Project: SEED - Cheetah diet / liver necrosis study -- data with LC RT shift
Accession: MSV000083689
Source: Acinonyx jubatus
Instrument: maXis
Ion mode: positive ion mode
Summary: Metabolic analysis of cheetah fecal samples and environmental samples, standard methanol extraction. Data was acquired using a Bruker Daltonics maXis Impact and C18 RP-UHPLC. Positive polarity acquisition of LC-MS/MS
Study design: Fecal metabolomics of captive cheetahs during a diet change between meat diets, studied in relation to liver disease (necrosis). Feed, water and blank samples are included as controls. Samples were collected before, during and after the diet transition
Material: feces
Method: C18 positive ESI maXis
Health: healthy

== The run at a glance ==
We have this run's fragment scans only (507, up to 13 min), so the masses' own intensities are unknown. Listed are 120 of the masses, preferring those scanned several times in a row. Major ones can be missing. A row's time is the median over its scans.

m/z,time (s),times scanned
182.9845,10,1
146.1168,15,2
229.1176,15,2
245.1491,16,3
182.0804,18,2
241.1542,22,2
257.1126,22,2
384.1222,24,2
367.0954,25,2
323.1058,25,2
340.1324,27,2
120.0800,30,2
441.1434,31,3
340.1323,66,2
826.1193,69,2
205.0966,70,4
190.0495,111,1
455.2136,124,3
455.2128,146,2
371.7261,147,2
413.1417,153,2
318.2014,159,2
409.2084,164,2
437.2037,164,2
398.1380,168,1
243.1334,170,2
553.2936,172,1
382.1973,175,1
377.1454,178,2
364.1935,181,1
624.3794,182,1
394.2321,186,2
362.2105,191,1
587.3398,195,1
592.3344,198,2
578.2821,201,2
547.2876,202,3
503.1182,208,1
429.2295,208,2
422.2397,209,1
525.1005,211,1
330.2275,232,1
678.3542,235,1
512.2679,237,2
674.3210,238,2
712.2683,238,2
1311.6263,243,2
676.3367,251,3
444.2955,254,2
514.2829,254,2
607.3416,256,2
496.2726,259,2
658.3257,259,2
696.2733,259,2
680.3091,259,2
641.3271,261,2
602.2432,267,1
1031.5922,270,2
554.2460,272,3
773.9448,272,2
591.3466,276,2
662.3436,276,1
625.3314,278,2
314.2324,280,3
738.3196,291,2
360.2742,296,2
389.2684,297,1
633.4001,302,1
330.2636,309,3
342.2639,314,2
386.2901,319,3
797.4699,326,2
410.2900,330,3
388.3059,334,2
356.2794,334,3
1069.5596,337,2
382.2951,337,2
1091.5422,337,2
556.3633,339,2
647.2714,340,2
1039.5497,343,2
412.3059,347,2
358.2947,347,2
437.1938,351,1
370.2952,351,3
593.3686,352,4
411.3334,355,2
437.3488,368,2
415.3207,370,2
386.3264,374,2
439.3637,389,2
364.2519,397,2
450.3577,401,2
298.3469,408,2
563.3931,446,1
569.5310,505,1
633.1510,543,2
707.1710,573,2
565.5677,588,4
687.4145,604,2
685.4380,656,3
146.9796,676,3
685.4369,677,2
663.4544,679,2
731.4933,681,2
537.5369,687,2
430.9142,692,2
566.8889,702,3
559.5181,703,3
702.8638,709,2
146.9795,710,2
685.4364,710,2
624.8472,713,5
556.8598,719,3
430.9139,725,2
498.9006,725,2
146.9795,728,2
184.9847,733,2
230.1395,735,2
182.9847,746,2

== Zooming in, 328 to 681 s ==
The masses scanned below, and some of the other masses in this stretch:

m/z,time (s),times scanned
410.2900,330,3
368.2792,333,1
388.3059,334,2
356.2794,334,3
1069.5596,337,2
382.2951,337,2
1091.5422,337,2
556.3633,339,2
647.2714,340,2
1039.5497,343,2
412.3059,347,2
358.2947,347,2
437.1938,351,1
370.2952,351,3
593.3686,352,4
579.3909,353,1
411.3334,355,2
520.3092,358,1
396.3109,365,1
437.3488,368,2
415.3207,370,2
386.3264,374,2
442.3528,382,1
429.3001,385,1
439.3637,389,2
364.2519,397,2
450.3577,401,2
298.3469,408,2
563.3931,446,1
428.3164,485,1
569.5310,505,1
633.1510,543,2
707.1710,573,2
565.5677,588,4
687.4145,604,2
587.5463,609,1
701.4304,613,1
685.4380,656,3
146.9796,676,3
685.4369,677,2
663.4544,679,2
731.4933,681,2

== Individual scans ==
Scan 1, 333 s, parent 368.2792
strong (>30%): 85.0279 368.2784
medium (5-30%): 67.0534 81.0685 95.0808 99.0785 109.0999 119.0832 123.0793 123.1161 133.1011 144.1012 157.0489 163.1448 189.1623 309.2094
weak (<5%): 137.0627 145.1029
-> Composition C21H38NO4+; not identified further. (p = 1.00). Likely class: Fatty Acyls.
Annotated peaks:
- 368.2784: C21H38NO4+ precursor
- 189.1623: C14H21+
- 157.0489: C7H9O4+
- 144.1012: C7H14NO2+
- 133.1011: C10H13+
- 123.1161: C9H15+
- 123.0793: C8H11O+
- 109.0999: C8H13+
- 85.0279: C4H5O2+
- 67.0534: C5H7+

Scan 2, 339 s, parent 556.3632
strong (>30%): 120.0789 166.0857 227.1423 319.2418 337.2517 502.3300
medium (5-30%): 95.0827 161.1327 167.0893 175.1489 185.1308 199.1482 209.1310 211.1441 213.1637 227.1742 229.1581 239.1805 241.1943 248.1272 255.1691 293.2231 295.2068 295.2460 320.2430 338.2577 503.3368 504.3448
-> Phe-CA, C33H49NO6, [M+H]+, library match (level 2). SMILES CC(CCC(=O)NC(Cc1ccccc1)C(=O)O)C1CCC2C3C(O)CC4CC(O)CCC4(C)C3CC(O)C12C.
Annotated peaks:
- 503.3368: C30H47O6+ (C3H3N lost)
- 502.3300: C33H44NO3+ (3 H2O lost)
- 337.2517: C24H33O+
- 319.2418: C24H31+
- 248.1272: C14H18NO3+
- 241.1943: C18H25+
- 229.1581: C16H21O+
- 227.1423: C16H19O+
- 213.1637: C16H21+
- 209.1310: C16H17+
- 199.1482: C15H19+
- 185.1308: C14H17+
- 166.0857: C9H12NO2+
- 161.1327: C12H17+

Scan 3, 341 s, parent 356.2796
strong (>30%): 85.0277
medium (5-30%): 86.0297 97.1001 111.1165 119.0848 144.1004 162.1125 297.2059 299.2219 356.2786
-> CAR 13:1, C20H37NO4, [M+H]+; acylcarnitine by its class-specific fragments.
Annotated peaks:
- 356.2786: C20H38NO4+ precursor
- 299.2219: C17H31O4+ (C3H7N lost)
- 297.2059: C17H29O4+ (C3H9N lost)
- 162.1125: C7H16NO3+
- 144.1004: C7H14NO2+
- 119.0848: C9H11+
- 111.1165: C8H15+
- 97.1001: C7H13+
- 85.0277: C4H5O2+

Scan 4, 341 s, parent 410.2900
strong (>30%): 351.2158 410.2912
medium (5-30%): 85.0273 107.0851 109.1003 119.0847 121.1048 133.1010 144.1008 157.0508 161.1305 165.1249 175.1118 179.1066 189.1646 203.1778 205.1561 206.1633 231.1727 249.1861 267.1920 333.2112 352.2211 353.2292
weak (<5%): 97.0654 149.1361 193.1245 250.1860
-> Likely formula C23H39NO5 ([M+H]+, ion C23H40NO5+). (p = 0.93). Likely class: Fatty Acyls.
Annotated peaks:
- 410.2912: C23H40NO5+ precursor
- 353.2292: C20H33O5+ (C3H7N lost)
- 351.2158: C20H31O5+ (C3H9N lost)
- 231.1727: C16H23O+
- 203.1778: C15H23+
- 179.1066: C11H15O2+
- 175.1118: C12H15O+
- 144.1008: C7H14NO2+
- 133.1010: C10H13+
- 119.0847: C9H11+
- 109.1003: C8H13+
- 107.0851: C8H11+
- 97.0654: C6H9O+
- 85.0273: C4H5O2+
Ranked candidates:
- CCCCCc1oc(CCCCC(=O)OC(CC(=O)O)C[N+](C)(C)C)c(C)c1C as [M+H]+ (0.15)
- CCCCCCc1ccc(CCCCCC(=O)OC(CC(=O)O)C[N+](C)(C)C)o1 as [M+H]+ (0.04)
- CCCCc1oc(CCCCCC(=O)OC(CC(=O)[O-])C[N+](C)(C)C)c(C)c1C as [M+H]+ (in silico) (0.03)
- CCCCCc1ccc(CCCCCCC(=O)OC(CC(=O)O)C[N+](C)(C)C)o1 as [M+H]+ (0.03)
- not listed (0.75)

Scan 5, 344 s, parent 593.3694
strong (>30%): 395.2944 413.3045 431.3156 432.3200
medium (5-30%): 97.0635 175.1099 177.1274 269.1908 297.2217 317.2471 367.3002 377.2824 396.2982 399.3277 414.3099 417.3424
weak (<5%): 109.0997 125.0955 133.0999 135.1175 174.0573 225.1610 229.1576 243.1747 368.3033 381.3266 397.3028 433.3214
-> Likely formula C33H52O9 ([M+H]+, ion C33H53O9+). (p = 0.97). Likely class: Steroids and steroid derivatives.
Annotated peaks:
- 431.3156: C27H43O4+
- 413.3045: C27H41O3+
- 395.2944: C27H39O2+
- 317.2471: C21H33O2+
- 297.2217: C21H29O+
- 229.1576: C16H21O+
- 177.1274: C12H17O+
- 133.0999: C10H13+
- 97.0635: C6H9O+

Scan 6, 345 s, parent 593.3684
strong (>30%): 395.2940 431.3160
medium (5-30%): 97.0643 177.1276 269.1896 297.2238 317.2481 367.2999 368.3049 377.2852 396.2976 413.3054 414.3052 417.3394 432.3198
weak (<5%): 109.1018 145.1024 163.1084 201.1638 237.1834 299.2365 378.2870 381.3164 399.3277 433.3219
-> Likely formula C33H52O9 ([M+H]+, ion C33H53O9+). (p = 0.98). Likely class: Steroids and steroid derivatives.
Annotated peaks:
- 431.3160: C27H43O4+
- 413.3054: C27H41O3+
- 395.2940: C27H39O2+
- 367.2999: C26H39O+
- 269.1896: C19H25O+
- 177.1276: C12H17O+
- 109.1018: C8H13+
- 97.0643: C6H9O+

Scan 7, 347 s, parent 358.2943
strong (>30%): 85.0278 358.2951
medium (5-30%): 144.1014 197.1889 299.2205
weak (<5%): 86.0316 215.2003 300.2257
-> Fragments are those of a acylcarnitine. Mass fits CAR 13:0, C20H39NO4, as [M+H]+.
Annotated peaks:
- 358.2951: C20H40NO4+ precursor
- 299.2205: C17H31O4+ (C3H9N lost)
- 215.2003: C13H27O2+
- 197.1889: C13H25O+
- 144.1014: C7H14NO2+
- 85.0278: C4H5O2+

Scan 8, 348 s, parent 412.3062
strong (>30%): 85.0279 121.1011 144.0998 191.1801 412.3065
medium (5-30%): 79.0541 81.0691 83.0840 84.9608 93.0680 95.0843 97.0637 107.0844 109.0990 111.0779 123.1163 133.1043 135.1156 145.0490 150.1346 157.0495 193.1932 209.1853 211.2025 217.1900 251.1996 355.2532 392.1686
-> Composition C23H42NO5+; not identified further. (p = 0.97).
Annotated peaks:
- 412.3065: C23H42NO5+ precursor
- 251.1996: C16H27O2+
- 157.0495: C7H9O4+
- 145.0490: C6H9O4+
- 135.1156: C10H15+
- 123.1163: C9H15+
- 121.1011: C9H13+
- 107.0844: C8H11+
- 97.0637: C6H9O+
- 95.0843: C7H11+
- 85.0279: C4H5O2+
- 81.0691: C6H9+
- 79.0541: C6H7+

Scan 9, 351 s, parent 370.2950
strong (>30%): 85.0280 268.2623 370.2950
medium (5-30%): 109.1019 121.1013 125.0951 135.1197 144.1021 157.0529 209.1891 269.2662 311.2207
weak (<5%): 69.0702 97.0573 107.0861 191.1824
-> Fragments are those of a acylcarnitine. Mass fits CAR 14:1, C21H39NO4, as [M+H]+.
Annotated peaks:
- 370.2950: C21H40NO4+ precursor
- 311.2207: C18H31O4+ (C3H9N lost)
- 268.2623: C17H34NO+
- 209.1891: C14H25O+
- 144.1021: C7H14NO2+
- 125.0951: C8H13O+
- 121.1013: C9H13+
- 85.0280: C4H5O2+

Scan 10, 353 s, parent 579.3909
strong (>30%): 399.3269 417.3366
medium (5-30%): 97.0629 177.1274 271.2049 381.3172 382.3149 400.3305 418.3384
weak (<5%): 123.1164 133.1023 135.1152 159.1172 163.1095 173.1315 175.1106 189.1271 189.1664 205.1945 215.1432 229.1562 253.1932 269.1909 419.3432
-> Mass differences fit C6H10O5 to 417.3366, C6H12O6 to 399.3269. Formula: undetermined. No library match.

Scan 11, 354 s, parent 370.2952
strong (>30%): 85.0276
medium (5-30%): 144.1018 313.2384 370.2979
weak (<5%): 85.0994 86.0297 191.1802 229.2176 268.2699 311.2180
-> CAR 14:1, C21H39NO4, [M+H]+; acylcarnitine by its class-specific fragments. The chain is known only by its carbons and double bonds.
Annotated peaks:
- 370.2979: C21H40NO4+ precursor
- 144.1018: C7H14NO2+
- 85.0276: C4H5O2+

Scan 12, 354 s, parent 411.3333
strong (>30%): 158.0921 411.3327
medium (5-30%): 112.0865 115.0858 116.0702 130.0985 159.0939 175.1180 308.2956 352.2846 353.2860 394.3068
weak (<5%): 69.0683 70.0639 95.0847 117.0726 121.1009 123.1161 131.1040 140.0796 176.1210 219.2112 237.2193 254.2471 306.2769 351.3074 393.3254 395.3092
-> Likely formula C22H42N4O3 ([M+H]+, ion C22H43N4O3+). (p = 0.98). Likely class: Carboxylic acids and derivatives.
Annotated peaks:
- 411.3327: C22H43N4O3+ precursor
- 394.3068: C22H40N3O3+ (NH3 lost)
- 352.2846: C21H38NO3+ (CH5N3 lost)
- 254.2471: C16H32NO+
- 175.1180: C6H15N4O2+
- 158.0921: C6H12N3O2+
- 123.1161: C9H15+
- 121.1009: C9H13+
- 116.0702: C5H10NO2+
- 115.0858: C5H11N2O+
- 112.0865: C5H10N3+
- 95.0847: C7H11+
- 70.0639: C4H8N+

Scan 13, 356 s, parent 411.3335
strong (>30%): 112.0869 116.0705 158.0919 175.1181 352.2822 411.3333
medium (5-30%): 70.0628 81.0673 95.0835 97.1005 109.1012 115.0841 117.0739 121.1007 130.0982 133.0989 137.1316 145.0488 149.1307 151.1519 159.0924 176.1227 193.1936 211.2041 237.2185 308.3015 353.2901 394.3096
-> Likely formula C22H42N4O3 ([M+H]+, ion C22H43N4O3+). (p = 0.95). Likely class: Carboxylic acids and derivatives.
Annotated peaks:
- 411.3333: C22H43N4O3+ precursor
- 353.2901: C19H37N4O2+ (C3H6O lost)
- 352.2822: C21H38NO3+ (CH5N3 lost)
- 211.2041: C14H27O+
- 193.1936: C14H25+
- 175.1181: C6H15N4O2+
- 158.0919: C6H12N3O2+
- 137.1316: C10H17+
- 121.1007: C9H13+
- 116.0705: C5H10NO2+
- 112.0869: C5H10N3+
- 109.1012: C8H13+
- 97.1005: C7H13+

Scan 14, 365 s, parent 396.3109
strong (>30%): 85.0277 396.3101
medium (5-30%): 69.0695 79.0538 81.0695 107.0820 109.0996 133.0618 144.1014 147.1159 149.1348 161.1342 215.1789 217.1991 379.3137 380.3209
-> Composition C23H42NO4+; not identified further. (p = 1.00). Likely class: Fatty Acyls.
Annotated peaks:
- 396.3101: C23H42NO4+ precursor
- 215.1789: C16H23+
- 147.1159: C11H15+
- 144.1014: C7H14NO2+
- 85.0277: C4H5O2+
- 81.0695: C6H9+
- 79.0538: C6H7+
- 69.0695: C5H9+

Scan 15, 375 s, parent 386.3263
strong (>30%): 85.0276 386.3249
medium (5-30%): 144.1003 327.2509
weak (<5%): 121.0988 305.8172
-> acylcarnitine; CAR 15:0; C22H43NO4; [M+H]+.
Annotated peaks:
- 386.3249: C22H44NO4+ precursor
- 327.2509: C19H35O4+ (C3H9N lost)
- 85.0276: C4H5O2+

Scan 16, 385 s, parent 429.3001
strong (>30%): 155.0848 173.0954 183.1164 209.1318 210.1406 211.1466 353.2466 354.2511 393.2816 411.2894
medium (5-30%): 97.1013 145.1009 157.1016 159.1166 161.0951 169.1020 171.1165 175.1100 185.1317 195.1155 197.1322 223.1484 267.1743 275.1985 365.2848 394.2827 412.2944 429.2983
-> Composition C27H41O4+; not identified further. (p = 1.00). Likely class: Steroids and steroid derivatives.
Annotated peaks:
- 429.2983: C27H41O4+ precursor
- 411.2894: C27H39O3+ (H2O lost)
- 353.2466: C24H33O2+ (C3H8O2 lost)
- 275.1985: C18H27O2+
- 267.1743: C19H23O+
- 223.1484: C17H19+
- 211.1466: C16H19+
- 210.1406: C16H18+•
- 209.1318: C16H17+
- 197.1322: C15H17+
- 195.1155: C15H15+
- 185.1317: C14H17+
- 183.1164: C14H15+
- 173.0954: C12H13O+
- 171.1165: C13H15+
- 161.0951: C11H13O+
- 159.1166: C12H15+
- 155.0848: C12H11+
- 145.1009: C11H13+
- 97.1013: C7H13+

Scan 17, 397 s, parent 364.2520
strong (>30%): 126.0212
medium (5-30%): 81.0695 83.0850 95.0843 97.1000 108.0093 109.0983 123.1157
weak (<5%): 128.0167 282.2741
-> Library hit: Tau-C16:0; C18H37NO4S; [M+H]+; CCCCCCCCCCCCCCCC(=O)NCCS(=O)(=O)O. Chain isomers are possible. Class: Fatty Acyls.
Annotated peaks:
- 128.0167: C5H6NOS+
- 126.0212: C2H8NO3S+
- 123.1157: C9H15+
- 97.1000: C7H13+
- 95.0843: C7H11+
- 83.0850: C6H11+
- 81.0695: C6H9+

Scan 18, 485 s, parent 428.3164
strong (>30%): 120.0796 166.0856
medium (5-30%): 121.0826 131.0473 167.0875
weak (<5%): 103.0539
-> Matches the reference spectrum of FA 18:2 amide of phenylalanine: C27H41NO3, ion [M+H]+. Class: N-acyl amide.
Annotated peaks:
- 166.0856: C9H12NO2+
- 120.0796: C8H10N+
- 103.0539: C8H7+

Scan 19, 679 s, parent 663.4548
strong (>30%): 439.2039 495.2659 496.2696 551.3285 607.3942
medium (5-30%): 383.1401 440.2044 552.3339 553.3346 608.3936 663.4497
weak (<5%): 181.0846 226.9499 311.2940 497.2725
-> C42H63O4P, seen as [M+H]+. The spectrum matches Tris(2,4-di-tert-butylphenyl)phosphate, CC(C)(C)c1ccc(OP(=O)(Oc2ccc(C(C)(C)C)cc2C(C)(C)C)Oc2ccc(C(C)(C)C)cc2C(C)(C)C)c(C(C)(C)C)c1 (MSI level 2). Belongs to Organic acids and derivatives > Organic phosphoric acids and derivatives.
Annotated peaks:
- 663.4497: C42H64O4P+ precursor
- 608.3936: C38H57O4P+•
- 551.3285: C34H48O4P+
- 495.2659: C30H40O4P+
- 439.2039: C26H32O4P+
- 383.1401: C22H24O4P+

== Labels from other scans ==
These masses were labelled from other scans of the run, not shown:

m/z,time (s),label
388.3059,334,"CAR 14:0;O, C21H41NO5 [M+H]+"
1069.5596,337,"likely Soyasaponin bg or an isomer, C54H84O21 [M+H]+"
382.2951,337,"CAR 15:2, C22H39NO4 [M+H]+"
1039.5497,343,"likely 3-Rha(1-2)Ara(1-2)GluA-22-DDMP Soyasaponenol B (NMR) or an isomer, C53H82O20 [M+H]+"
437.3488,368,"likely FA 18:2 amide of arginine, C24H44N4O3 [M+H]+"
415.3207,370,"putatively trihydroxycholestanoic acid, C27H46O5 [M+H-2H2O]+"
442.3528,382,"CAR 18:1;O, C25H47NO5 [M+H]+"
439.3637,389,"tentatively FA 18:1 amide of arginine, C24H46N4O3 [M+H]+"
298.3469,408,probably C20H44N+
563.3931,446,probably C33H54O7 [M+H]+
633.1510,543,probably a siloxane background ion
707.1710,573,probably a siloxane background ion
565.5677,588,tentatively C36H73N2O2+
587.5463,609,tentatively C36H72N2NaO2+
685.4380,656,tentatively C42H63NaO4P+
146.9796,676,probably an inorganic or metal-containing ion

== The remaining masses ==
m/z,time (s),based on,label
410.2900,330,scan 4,probably C23H39NO5 [M+H]+
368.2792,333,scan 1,C21H38NO4+
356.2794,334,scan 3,"CAR 13:1, C20H37NO4 [M+H]+"
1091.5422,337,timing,probably [M+Na]+ of the molecule that gives 1069.5596 (likely Soyasaponin bg or an isomer)
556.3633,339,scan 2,"putatively Phe-CA, C33H49NO6 [M+H]+"
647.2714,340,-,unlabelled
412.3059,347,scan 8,C23H42NO5+
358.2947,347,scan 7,"CAR 13:0, C20H39NO4 [M+H]+"
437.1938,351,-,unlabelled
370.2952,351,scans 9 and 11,"CAR 14:1, C21H39NO4 [M+H]+"
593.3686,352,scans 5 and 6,probably C33H52O9 [M+H]+
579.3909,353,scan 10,unlabelled
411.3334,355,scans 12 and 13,probably C22H42N4O3 [M+H]+
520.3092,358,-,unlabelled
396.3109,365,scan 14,C23H42NO4+
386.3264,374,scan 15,"CAR 15:0, C22H43NO4 [M+H]+"
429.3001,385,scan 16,C27H41O4+
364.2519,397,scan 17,"putatively Tau-C16:0 or an isomer, C18H37NO4S [M+H]+"
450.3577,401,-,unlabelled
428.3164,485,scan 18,"putatively FA 18:2 amide of phenylalanine, C27H41NO3 [M+H]+"
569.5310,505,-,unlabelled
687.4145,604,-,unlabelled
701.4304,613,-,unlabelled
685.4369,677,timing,"probably [M+Na]+ of the molecule that gives 663.4544 (putatively Tris(2,4-di-tert-butylphenyl)phosphate), usually a lab contaminant"
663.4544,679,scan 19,"putatively Tris(2,4-di-tert-butylphenyl)phosphate, C42H63O4P [M+H]+, usually a lab contaminant"
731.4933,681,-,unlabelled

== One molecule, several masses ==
- At 337 s, 2 masses probably come from one molecule, likely Soyasaponin bg or an isomer (C54H84O21): 1069.5596 [M+H]+ and 1091.5422 [M+Na]+.
- At 679 s, 2 masses probably come from one molecule, putatively Tris(2,4-di-tert-butylphenyl)phosphate (C42H63O4P), usually a lab contaminant: 663.4544 [M+H]+ and 685.4369 [M+Na]+.